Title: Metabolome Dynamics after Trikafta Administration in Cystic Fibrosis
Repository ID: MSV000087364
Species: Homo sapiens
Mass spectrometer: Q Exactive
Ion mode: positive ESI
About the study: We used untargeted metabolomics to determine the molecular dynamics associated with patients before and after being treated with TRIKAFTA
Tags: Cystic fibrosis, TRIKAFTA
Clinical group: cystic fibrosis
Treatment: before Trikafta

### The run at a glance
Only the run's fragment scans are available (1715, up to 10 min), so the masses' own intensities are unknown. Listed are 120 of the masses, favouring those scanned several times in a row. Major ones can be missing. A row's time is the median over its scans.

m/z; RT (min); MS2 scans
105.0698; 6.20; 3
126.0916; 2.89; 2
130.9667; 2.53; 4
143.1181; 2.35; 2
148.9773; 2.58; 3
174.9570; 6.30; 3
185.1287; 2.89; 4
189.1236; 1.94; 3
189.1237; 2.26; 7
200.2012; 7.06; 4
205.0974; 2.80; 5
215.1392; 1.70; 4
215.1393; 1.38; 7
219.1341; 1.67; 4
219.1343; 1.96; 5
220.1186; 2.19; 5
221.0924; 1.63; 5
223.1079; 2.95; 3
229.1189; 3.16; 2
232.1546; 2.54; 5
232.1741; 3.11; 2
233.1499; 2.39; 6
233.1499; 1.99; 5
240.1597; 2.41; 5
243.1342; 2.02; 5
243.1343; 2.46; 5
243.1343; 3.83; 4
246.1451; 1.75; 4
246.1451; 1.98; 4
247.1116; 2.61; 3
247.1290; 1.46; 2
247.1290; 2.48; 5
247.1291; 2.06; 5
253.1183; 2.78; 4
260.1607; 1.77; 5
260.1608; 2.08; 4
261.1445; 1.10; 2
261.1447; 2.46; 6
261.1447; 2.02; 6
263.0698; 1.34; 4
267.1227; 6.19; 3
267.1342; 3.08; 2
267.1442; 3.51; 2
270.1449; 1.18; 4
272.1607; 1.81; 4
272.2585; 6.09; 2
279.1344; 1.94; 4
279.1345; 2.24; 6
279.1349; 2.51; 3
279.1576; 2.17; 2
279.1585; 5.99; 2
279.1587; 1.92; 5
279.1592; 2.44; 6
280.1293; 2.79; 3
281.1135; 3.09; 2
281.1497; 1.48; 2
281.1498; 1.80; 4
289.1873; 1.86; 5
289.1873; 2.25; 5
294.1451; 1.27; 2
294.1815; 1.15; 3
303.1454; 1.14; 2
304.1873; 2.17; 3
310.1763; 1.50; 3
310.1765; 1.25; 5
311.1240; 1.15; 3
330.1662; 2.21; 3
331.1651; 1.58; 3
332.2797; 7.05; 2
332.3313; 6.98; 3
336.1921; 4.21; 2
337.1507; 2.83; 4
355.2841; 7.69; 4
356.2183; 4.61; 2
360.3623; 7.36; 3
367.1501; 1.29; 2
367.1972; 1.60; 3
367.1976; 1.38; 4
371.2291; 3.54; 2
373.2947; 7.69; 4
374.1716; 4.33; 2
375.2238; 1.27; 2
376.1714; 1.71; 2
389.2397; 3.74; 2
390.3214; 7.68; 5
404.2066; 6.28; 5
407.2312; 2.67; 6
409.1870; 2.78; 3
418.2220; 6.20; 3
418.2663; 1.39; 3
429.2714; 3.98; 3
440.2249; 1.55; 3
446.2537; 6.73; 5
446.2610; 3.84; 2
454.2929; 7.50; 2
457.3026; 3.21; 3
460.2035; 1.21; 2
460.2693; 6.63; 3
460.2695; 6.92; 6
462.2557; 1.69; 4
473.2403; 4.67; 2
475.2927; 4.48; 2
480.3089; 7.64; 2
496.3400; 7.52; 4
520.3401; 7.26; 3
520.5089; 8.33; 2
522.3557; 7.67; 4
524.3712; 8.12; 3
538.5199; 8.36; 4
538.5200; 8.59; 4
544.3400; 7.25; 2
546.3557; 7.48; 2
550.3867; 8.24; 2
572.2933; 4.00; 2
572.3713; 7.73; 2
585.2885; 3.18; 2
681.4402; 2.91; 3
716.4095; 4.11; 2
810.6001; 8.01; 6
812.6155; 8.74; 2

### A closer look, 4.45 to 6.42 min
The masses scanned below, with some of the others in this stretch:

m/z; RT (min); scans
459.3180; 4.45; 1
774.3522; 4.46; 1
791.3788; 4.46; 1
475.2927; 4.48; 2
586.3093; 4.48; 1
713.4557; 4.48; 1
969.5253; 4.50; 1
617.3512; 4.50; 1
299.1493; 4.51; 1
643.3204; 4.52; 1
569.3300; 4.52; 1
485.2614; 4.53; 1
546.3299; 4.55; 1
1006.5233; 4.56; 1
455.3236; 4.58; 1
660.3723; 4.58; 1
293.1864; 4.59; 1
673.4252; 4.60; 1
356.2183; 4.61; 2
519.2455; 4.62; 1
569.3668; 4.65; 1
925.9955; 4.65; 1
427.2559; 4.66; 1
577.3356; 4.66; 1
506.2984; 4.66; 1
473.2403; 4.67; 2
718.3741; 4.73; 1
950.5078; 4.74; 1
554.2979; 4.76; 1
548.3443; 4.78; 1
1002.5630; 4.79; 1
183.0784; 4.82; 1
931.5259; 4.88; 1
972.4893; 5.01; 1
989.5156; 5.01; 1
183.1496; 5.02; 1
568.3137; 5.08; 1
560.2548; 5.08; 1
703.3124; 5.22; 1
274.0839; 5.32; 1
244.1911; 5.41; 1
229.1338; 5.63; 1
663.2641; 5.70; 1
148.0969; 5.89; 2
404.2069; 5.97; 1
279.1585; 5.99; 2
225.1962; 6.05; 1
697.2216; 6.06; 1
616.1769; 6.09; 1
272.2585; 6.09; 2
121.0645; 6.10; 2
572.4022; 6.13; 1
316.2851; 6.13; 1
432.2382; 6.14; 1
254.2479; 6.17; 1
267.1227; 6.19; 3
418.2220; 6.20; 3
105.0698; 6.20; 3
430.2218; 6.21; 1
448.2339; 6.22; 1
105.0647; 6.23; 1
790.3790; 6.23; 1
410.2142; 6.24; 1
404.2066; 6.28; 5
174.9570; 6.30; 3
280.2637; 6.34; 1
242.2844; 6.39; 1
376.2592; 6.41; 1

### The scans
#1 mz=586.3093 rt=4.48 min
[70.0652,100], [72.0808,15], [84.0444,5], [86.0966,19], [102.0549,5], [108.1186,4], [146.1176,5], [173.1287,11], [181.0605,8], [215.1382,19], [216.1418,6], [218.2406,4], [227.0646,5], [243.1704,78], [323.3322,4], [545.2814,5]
C26H44N5O10+; most likely C26H43N5O10 as [M+H]+. No structure assigned. Likely class: Polypeptides.
Peak assignments:
  70.0652 C4H8N+
  72.0808 C4H10N+
  84.0444 C4H6NO+
  86.0966 C5H12N+
  102.0549 C4H8NO2+
  146.1176 C7H16NO2+
  173.1287 C8H17N2O2+
  181.0605 C8H9N2O3+
  215.1382 C10H19N2O3+
  243.1704 C12H23N2O3+
  545.2814 C24H41N4O10+ loss of C2H3N

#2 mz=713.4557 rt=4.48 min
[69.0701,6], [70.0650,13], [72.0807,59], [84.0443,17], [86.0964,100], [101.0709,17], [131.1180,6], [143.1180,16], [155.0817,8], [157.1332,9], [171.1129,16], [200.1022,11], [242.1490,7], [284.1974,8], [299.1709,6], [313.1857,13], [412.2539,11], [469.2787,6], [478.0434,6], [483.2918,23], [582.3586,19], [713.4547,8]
Best ion formula, uncertain: C33H61N8O9+.
Peak assignments:
  69.0701 C5H9+
  70.0650 C4H8N+
  72.0807 C4H10N+
  84.0443 C4H6NO+
  86.0964 C5H12N+
  101.0709 C4H9N2O+
  131.1180 C6H15N2O+
  143.1180 C7H15N2O+
  155.0817 C7H11N2O2+
  157.1332 C8H17N2O+
  171.1129 C8H15N2O2+
  200.1022 C8H14N3O3+
  284.1974 C14H26N3O3+
  313.1857 C13H29O8+
  412.2539 C18H38NO9+
  483.2918 C22H39N6O6+
  713.4547 C33H61N8O9+ (precursor)

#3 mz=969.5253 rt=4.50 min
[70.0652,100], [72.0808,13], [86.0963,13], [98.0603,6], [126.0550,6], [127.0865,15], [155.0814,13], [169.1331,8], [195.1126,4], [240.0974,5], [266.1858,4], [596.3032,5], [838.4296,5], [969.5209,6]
Small ions: 155.0814 C7H11N2O2+, 127.0865 C6H11N2O+, 126.0550 C6H8NO2+, 98.0603 C5H8NO+, 86.0963 C5H12N+, 72.0808 C4H10N+, 70.0652 C4H8N+. Possible markers: 70.0652 (proline immonium). No formula scored well. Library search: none.

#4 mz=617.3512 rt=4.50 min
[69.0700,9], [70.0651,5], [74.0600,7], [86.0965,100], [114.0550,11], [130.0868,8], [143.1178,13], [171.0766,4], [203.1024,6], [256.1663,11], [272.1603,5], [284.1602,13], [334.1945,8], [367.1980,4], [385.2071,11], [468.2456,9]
C27H49N6O10+; most likely C27H48N6O10 as [M+H]+. No structure assigned. Likely class: Polypeptides.
Peak assignments:
  69.0700 C5H9+
  70.0651 C4H8N+
  74.0600 C3H8NO+
  86.0965 C5H12N+
  114.0550 C5H8NO2+
  130.0868 C6H12NO2+
  143.1178 C7H15N2O+
  171.0766 C7H11N2O3+
  203.1024 C8H15N2O4+
  256.1663 C12H22N3O3+
  272.1603 C12H22N3O4+
  284.1602 C13H22N3O4+
  367.1980 C17H27N4O5+
  468.2456 C21H34N5O7+

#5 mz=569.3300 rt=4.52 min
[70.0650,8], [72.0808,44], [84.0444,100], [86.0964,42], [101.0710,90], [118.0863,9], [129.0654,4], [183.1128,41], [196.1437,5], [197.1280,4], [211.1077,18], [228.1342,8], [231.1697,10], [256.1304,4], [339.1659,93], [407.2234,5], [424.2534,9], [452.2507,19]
C26H45N6O8+; most likely C26H44N6O8 as [M+H]+. No structure assigned. Likely class: Polypeptides.
Peak assignments:
  70.0650 C4H8N+
  72.0808 C4H10N+
  84.0444 C4H6NO+
  86.0964 C5H12N+
  101.0710 C4H9N2O+
  118.0863 C5H12NO2+
  129.0654 C5H9N2O2+
  183.1128 C9H15N2O2+
  196.1437 C10H18N3O+
  197.1280 C10H17N2O2+
  211.1077 C10H15N2O3+
  228.1342 C10H18N3O3+
  231.1697 C11H23N2O3+
  339.1659 C15H23N4O5+
  407.2234 C15H31N6O7+
  452.2507 C21H34N5O6+
Structure candidates for C26H44N6O8 [M+H]+, most likely first:
  CCC(C)C(NC(=O)C(CCC(N)=O)NC(=O)C(NC(=O)C1CCC(=O)N1)C(C)C)C(=O)NC(C(=O)O)C(C)C (in silico), p=6%
  CC(C)CC(NC(=O)C(CCC(N)=O)NC(=O)C(NC(=O)C1CCC(=O)N1)C(C)C)C(=O)NC(C(=O)O)C(C)C (in silico), p=5%
  not listed, p=89%

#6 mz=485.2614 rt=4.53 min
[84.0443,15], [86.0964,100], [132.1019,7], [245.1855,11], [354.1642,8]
Composition C22H37N4O8+; not identified further. Likely class: Polypeptides.
Peak assignments:
  84.0443 C4H6NO+
  86.0964 C5H12N+
  132.1019 C6H14NO2+
  245.1855 C12H25N2O3+

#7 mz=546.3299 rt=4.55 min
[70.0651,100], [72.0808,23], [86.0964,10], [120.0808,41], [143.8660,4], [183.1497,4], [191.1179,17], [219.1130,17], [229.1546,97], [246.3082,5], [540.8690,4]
C28H44N5O6+; most likely C28H43N5O6 as [M+H]+. No structure assigned. Likely class: Polypeptides.
Peak assignments:
  70.0651 C4H8N+
  72.0808 C4H10N+
  86.0964 C5H12N+
  120.0808 C8H10N+
  183.1497 C10H19N2O+
  191.1179 C11H15N2O+
  219.1130 C12H15N2O2+
  229.1546 C11H21N2O3+

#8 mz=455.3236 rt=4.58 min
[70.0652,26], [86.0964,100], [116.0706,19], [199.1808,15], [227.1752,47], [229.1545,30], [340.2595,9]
C23H43N4O5+; most likely C23H42N4O5 as [M+H]+. No structure assigned. Likely class: Polypeptides.
Peak assignments:
  70.0652 C4H8N+
  86.0964 C5H12N+
  116.0706 C5H10NO2+
  199.1808 C11H23N2O+
  227.1752 C12H23N2O2+
  229.1545 C11H21N2O3+
  340.2595 C18H34N3O3+

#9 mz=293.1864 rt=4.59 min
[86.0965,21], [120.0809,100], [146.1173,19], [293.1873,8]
C16H25N2O3+; most likely C16H24N2O3 as [M+H]+. No structure assigned. Likely class: Carboxylic acids and derivatives.
Peak assignments:
  86.0965 C5H12N+
  120.0809 C8H10N+
  146.1173 C7H16NO2+
  293.1873 C16H25N2O3+ (precursor)
Structure candidates for C16H24N2O3 [M+H]+, most likely first:
  COC(=O)C(CC(C)C)NC(=O)C(N)Cc1ccccc1, p=46%
  COC(=O)C(Cc1ccccc1)NC(=O)C(N)CC(C)C, p=7%
  CCC(C)C(NC(=O)C(N)Cc1ccccc1)C(=O)OC (in silico), p=3%
  not listed, p=44%

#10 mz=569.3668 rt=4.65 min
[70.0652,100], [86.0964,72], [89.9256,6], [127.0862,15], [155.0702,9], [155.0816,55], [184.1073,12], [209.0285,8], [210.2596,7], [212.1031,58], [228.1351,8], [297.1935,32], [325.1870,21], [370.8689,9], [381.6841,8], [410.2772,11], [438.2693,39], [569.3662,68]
C27H49N6O7+; most likely C27H48N6O7 as [M+H]+. No structure assigned. Likely class: Polypeptides.
Peak assignments:
  70.0652 C4H8N+
  86.0964 C5H12N+
  127.0862 C6H11N2O+
  155.0702 C8H11O3+
  155.0816 C7H11N2O2+
  184.1073 C8H14N3O2+
  212.1031 C9H14N3O3+
  228.1351 C10H18N3O3+
  297.1935 C16H27NO4+•
  325.1870 C15H25N4O4+
  410.2772 C20H36N5O4+
  569.3662 C27H49N6O7+ (precursor)

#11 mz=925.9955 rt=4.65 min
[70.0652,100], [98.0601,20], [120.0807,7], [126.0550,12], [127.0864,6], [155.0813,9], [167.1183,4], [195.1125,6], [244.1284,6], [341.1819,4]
Small ions: 155.0813 C7H11N2O2+, 127.0864 C6H11N2O+, 126.0550 C6H8NO2+, 120.0807 C8H10N+, 98.0601 C5H8NO+, 70.0652 C4H8N+. Possible markers: 70.0652 (proline immonium). No formula scored well. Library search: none.

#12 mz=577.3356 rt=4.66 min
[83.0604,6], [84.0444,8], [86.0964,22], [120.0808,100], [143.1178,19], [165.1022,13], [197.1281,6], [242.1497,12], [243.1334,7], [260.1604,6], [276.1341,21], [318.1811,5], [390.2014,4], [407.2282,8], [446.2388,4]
C28H45N6O7+; most likely C28H44N6O7 as [M+H]+. No structure assigned.
Peak assignments:
  83.0604 C4H7N2+
  84.0444 C4H6NO+
  86.0964 C5H12N+
  120.0808 C8H10N+
  143.1178 C7H15N2O+
  165.1022 C9H13N2O+
  197.1281 C10H17N2O2+
  242.1497 C11H20N3O3+
  243.1334 C11H19N2O4+
  260.1604 C11H22N3O4+
  276.1341 C14H18N3O3+
  318.1811 C17H24N3O3+
  390.2014 C20H28N3O5+
  407.2282 C20H31N4O5+
  446.2388 C22H32N5O5+

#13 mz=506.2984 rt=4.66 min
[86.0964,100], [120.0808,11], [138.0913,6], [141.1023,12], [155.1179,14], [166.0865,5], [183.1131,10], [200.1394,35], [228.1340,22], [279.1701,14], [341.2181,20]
C25H40N5O6+; most likely C25H39N5O6 as [M+H]+. No structure assigned.
Peak assignments:
  86.0964 C5H12N+
  120.0808 C8H10N+
  138.0913 C8H12NO+
  141.1023 C7H13N2O+
  155.1179 C8H15N2O+
  166.0865 C9H12NO2+
  183.1131 C9H15N2O2+
  200.1394 C9H18N3O2+
  228.1340 C10H18N3O3+
  279.1701 C15H23N2O3+
  341.2181 C16H29N4O4+

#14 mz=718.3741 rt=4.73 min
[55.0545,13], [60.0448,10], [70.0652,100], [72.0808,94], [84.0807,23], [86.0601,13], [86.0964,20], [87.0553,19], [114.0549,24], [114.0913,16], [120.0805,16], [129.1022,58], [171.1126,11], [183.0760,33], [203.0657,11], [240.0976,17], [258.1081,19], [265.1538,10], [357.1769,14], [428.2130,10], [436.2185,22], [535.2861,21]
Small ions: 171.1126 C8H15N2O2+, 129.1022 C6H13N2O+, 120.0805 C8H10N+, 114.0913 C6H12NO+, 114.0549 C5H8NO2+, 87.0553 C3H7N2O+, 86.0964 C5H12N+, 86.0601 C4H8NO+, 84.0807 C5H10N+, 72.0808 C4H10N+, 70.0652 C4H8N+, 60.0448 C2H6NO+, 55.0545 C4H7+. Possible markers: 120.0805 (phenylalanine immonium), 86.0964 (leucine or isoleucine immonium), 84.0807 (lysine or pipecolate immonium). No formula scored well. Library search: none.

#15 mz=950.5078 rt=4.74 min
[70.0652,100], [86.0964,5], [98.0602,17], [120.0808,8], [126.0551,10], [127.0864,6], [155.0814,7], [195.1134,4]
Small ions: 155.0814 C7H11N2O2+, 127.0864 C6H11N2O+, 126.0551 C6H8NO2+, 120.0808 C8H10N+, 98.0602 C5H8NO+, 70.0652 C4H8N+. Possible markers: 70.0652 (proline immonium). No formula scored well. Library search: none.

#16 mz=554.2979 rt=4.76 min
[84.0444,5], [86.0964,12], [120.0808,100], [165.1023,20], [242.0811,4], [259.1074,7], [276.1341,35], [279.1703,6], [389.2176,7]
C29H40N5O6+; most likely C29H39N5O6 as [M+H]+. No structure assigned. Likely class: Polypeptides.
Peak assignments:
  84.0444 C4H6NO+
  86.0964 C5H12N+
  120.0808 C8H10N+
  165.1023 C9H13N2O+
  242.0811 C14H12NO3+
  259.1074 C14H15N2O3+
  276.1341 C14H18N3O3+
  279.1703 C15H23N2O3+
  389.2176 C20H29N4O4+
Structure candidates for C29H39N5O6 [M+H]+, most likely first:
  CC(C)CC(NC(=O)C(CCC(N)=O)NC(=O)C(N)Cc1ccccc1)C(=O)NC(Cc1ccccc1)C(=O)O (in silico), p=11%
  CCC(C)C(NC(=O)C(CCC(N)=O)NC(=O)C(N)Cc1ccccc1)C(=O)NC(Cc1ccccc1)C(=O)O (in silico), p=6%
  not listed, p=83%

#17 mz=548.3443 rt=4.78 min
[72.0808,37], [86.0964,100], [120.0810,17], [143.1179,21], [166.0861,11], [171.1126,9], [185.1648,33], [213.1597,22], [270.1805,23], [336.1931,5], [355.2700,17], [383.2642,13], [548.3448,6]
C28H46N5O6+; most likely C28H45N5O6 as [M+H]+. No structure assigned. Likely class: Polypeptides.
Peak assignments:
  72.0808 C4H10N+
  86.0964 C5H12N+
  120.0810 C8H10N+
  143.1179 C7H15N2O+
  166.0861 C9H12NO2+
  171.1126 C8H15N2O2+
  185.1648 C10H21N2O+
  213.1597 C11H21N2O2+
  270.1805 C13H24N3O3+
  355.2700 C18H35N4O3+
  383.2642 C19H35N4O4+
  548.3448 C28H46N5O6+ (precursor)

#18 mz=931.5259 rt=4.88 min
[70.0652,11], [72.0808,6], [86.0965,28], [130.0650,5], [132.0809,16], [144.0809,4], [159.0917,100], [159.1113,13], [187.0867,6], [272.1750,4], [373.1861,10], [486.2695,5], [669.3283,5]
C44H71N10O12+; most likely C44H70N10O12 as [M+H]+. No structure assigned. Likely class: Polypeptides.
Peak assignments:
  70.0652 C4H8N+
  72.0808 C4H10N+
  86.0965 C5H12N+
  130.0650 C9H8N+
  132.0809 C9H10N+
  144.0809 C10H10N+
  159.0917 C10H11N2+
  187.0867 C11H11N2O+
  272.1750 C16H22N3O+

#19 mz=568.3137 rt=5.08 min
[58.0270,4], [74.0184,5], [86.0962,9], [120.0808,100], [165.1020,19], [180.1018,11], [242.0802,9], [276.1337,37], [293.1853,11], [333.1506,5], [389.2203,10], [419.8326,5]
Small ions: 165.1020 C9H13N2O+, 120.0808 C8H10N+, 86.0962 C5H12N+. Possible markers: 120.0808 (phenylalanine immonium). No formula scored well. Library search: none.

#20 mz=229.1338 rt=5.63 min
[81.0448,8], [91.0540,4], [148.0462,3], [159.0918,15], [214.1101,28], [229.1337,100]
C14H17N2O+; most likely C14H16N2O as [M+H]+. No structure assigned.
Peak assignments:
  81.0448 C4H5N2+
  91.0540 C7H7+
  159.0918 C10H11N2+ loss of C4H6O
  214.1101 C13H14N2O+•
  229.1337 C14H17N2O+ (precursor)
Structure candidates for C14H16N2O [M+H]+, most likely first:
  Aureusimine B, CC(C)c1ncc(Cc2ccccc2)[nH]c1=O, p=19%
  not listed, p=81%

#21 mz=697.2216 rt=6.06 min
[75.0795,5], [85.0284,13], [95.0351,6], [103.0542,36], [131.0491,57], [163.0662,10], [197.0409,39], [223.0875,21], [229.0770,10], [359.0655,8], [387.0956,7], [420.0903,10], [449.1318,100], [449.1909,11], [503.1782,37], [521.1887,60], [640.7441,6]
C32H36F3N2O12+; most likely C32H35F3N2O12 as [M+H]+. No structure assigned. Likely class: Indoles and derivatives.
Peak assignments:
  75.0795 C4H11O+
  85.0284 C4H5O2+
  103.0542 C8H7+
  131.0491 C9H7O+
  163.0662 C9H8FN2+
  387.0956 C20H14F3N2O3+
  449.1318 C22H20F3N2O5+
Structure candidates for C32H35F3N2O12 [M+H]+, most likely first:
  CC(C)(CO)c1cc2cc(NC(=O)C3(c4ccc5c(c4)OC(F)(F)O5)CC3)c(F)cc2n1CC(O)COC1OC(C(=O)O)C(O)C(O)C1O (in silico), p=7%
  CC(C)(COC1OC(C(=O)O)C(O)C(O)C1O)c1cc2cc(NC(=O)C3(c4ccc5c(c4)OC(F)(F)O5)CC3)c(F)cc2n1CC(O)CO (in silico), p=7%
  not listed, p=86%

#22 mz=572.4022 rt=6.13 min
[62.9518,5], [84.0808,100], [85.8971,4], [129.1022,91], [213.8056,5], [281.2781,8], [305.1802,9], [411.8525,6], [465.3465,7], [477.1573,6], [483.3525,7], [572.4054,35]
C28H54N5O7+; most likely C28H53N5O7 as [M+H]+. No structure assigned. Likely class: Polypeptides.
Peak assignments:
  84.0808 C5H10N+
  129.1022 C6H13N2O+
  483.3525 C25H47N4O5+ loss of C3H7NO2
  572.4054 C28H54N5O7+ (precursor)

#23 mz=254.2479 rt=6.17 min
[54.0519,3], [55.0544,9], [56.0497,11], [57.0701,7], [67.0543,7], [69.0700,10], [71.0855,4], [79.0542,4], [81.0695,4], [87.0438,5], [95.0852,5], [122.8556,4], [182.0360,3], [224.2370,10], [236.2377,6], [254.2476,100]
Composition C16H32NO+; not identified further.
Peak assignments:
  55.0544 C4H7+
  56.0497 C3H6N+
  57.0701 C4H9+
  67.0543 C5H7+
  69.0700 C5H9+
  71.0855 C5H11+
  79.0542 C6H7+
  81.0695 C6H9+
  95.0852 C7H11+
  224.2370 C15H30N+ loss of CH2O
  236.2377 C16H30N+ loss of H2O
  254.2476 C16H32NO+ (precursor)

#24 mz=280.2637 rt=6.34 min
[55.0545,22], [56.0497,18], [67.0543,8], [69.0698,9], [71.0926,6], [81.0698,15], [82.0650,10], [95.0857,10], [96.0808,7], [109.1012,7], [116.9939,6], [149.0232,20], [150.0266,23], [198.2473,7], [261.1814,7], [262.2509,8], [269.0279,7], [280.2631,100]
Composition C18H34NO+; not identified further.
Peak assignments:
  55.0545 C4H7+
  56.0497 C3H6N+
  67.0543 C5H7+
  69.0698 C5H9+
  81.0698 C6H9+
  82.0650 C5H8N+
  95.0857 C7H11+
  96.0808 C6H10N+
  109.1012 C8H13+
  280.2631 C18H34NO+ (precursor)

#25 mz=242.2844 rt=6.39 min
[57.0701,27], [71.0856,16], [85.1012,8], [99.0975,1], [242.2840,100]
Composition C16H36N+; not identified further. Likely class: Organonitrogen compounds.
Peak assignments:
  57.0701 C4H9+
  71.0856 C5H11+
  85.1012 C6H13+
  242.2840 C16H36N+ (precursor)

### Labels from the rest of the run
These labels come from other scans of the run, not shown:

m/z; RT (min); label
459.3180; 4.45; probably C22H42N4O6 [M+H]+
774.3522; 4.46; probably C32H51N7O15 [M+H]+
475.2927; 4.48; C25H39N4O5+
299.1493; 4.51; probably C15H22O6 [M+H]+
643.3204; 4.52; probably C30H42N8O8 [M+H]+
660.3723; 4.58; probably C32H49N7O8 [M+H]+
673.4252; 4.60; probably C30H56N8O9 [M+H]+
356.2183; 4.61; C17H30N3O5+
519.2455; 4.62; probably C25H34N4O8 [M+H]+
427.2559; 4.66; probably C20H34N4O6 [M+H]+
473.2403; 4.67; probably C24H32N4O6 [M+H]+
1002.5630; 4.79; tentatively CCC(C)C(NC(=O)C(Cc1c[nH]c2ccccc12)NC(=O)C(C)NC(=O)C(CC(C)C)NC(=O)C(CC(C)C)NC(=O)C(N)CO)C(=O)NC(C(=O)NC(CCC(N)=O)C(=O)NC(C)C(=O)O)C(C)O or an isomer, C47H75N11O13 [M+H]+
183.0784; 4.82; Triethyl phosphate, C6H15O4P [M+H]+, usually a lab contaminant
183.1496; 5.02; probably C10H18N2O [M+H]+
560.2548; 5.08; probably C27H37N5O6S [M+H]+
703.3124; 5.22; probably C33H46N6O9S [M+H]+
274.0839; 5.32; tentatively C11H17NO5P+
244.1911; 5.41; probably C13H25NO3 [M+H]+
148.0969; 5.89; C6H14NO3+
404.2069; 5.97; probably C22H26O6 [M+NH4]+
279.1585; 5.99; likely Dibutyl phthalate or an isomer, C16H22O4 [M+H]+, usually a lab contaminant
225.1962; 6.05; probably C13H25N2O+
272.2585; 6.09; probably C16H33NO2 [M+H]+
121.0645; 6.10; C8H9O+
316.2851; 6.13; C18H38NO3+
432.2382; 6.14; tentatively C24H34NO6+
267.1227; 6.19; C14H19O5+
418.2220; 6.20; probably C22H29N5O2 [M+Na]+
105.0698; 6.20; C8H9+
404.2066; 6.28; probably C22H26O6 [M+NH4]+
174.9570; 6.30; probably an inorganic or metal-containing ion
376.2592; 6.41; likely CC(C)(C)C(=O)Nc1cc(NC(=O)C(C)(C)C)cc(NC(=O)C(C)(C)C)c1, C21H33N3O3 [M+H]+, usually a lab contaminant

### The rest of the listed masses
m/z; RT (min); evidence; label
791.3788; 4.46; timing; probably [M+NH4]+ of the molecule that gives 774.3522 (C32H51N7O15)
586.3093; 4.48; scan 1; probably C26H43N5O10 [M+H]+
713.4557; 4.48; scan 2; tentatively C33H61N8O9+
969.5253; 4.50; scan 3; unknown
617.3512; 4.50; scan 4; probably C27H48N6O10 [M+H]+
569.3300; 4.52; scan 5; probably C26H44N6O8 [M+H]+
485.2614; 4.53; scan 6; C22H37N4O8+
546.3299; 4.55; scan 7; probably C28H43N5O6 [M+H]+
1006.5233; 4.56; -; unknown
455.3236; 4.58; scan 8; probably C23H42N4O5 [M+H]+
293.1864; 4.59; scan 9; probably C16H24N2O3 [M+H]+
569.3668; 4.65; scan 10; probably C27H48N6O7 [M+H]+
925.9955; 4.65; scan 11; unknown
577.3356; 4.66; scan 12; probably C28H44N6O7 [M+H]+
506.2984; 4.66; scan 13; probably C25H39N5O6 [M+H]+
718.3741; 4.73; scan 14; unknown
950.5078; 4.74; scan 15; unknown
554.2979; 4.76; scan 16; probably C29H39N5O6 [M+H]+
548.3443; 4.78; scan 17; probably C28H45N5O6 [M+H]+
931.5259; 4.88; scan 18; probably C44H70N10O12 [M+H]+
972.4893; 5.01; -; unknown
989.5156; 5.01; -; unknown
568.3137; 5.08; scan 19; unknown
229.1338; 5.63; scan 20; probably C14H16N2O [M+H]+
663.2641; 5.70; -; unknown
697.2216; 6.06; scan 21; probably C32H35F3N2O12 [M+H]+
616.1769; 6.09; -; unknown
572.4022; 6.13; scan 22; probably C28H53N5O7 [M+H]+
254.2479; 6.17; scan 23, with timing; probably [M+H-H2O]+ of the molecule that gives 272.2585 (C16H33NO2)
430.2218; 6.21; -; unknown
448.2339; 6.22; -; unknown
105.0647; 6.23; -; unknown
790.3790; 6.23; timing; probably [2M+NH4]+ of the molecule that gives 404.2066 (C22H26O6)
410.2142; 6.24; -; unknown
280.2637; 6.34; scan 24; C18H34NO+
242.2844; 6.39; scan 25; C16H36N+

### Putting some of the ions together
- At 4.46 min, 2 masses probably come from one molecule, C32H51N7O15: 774.3522 [M+H]+ and 791.3788 [M+NH4]+.
- At 6.09 min, 2 masses probably come from one molecule, C16H33NO2: 272.2585 [M+H]+ and 254.2479 [M+H-H2O]+.
- At 6.28 min, 2 masses probably come from one molecule, C22H26O6: 404.2066 [M+NH4]+ and 790.3790 [2M+NH4]+.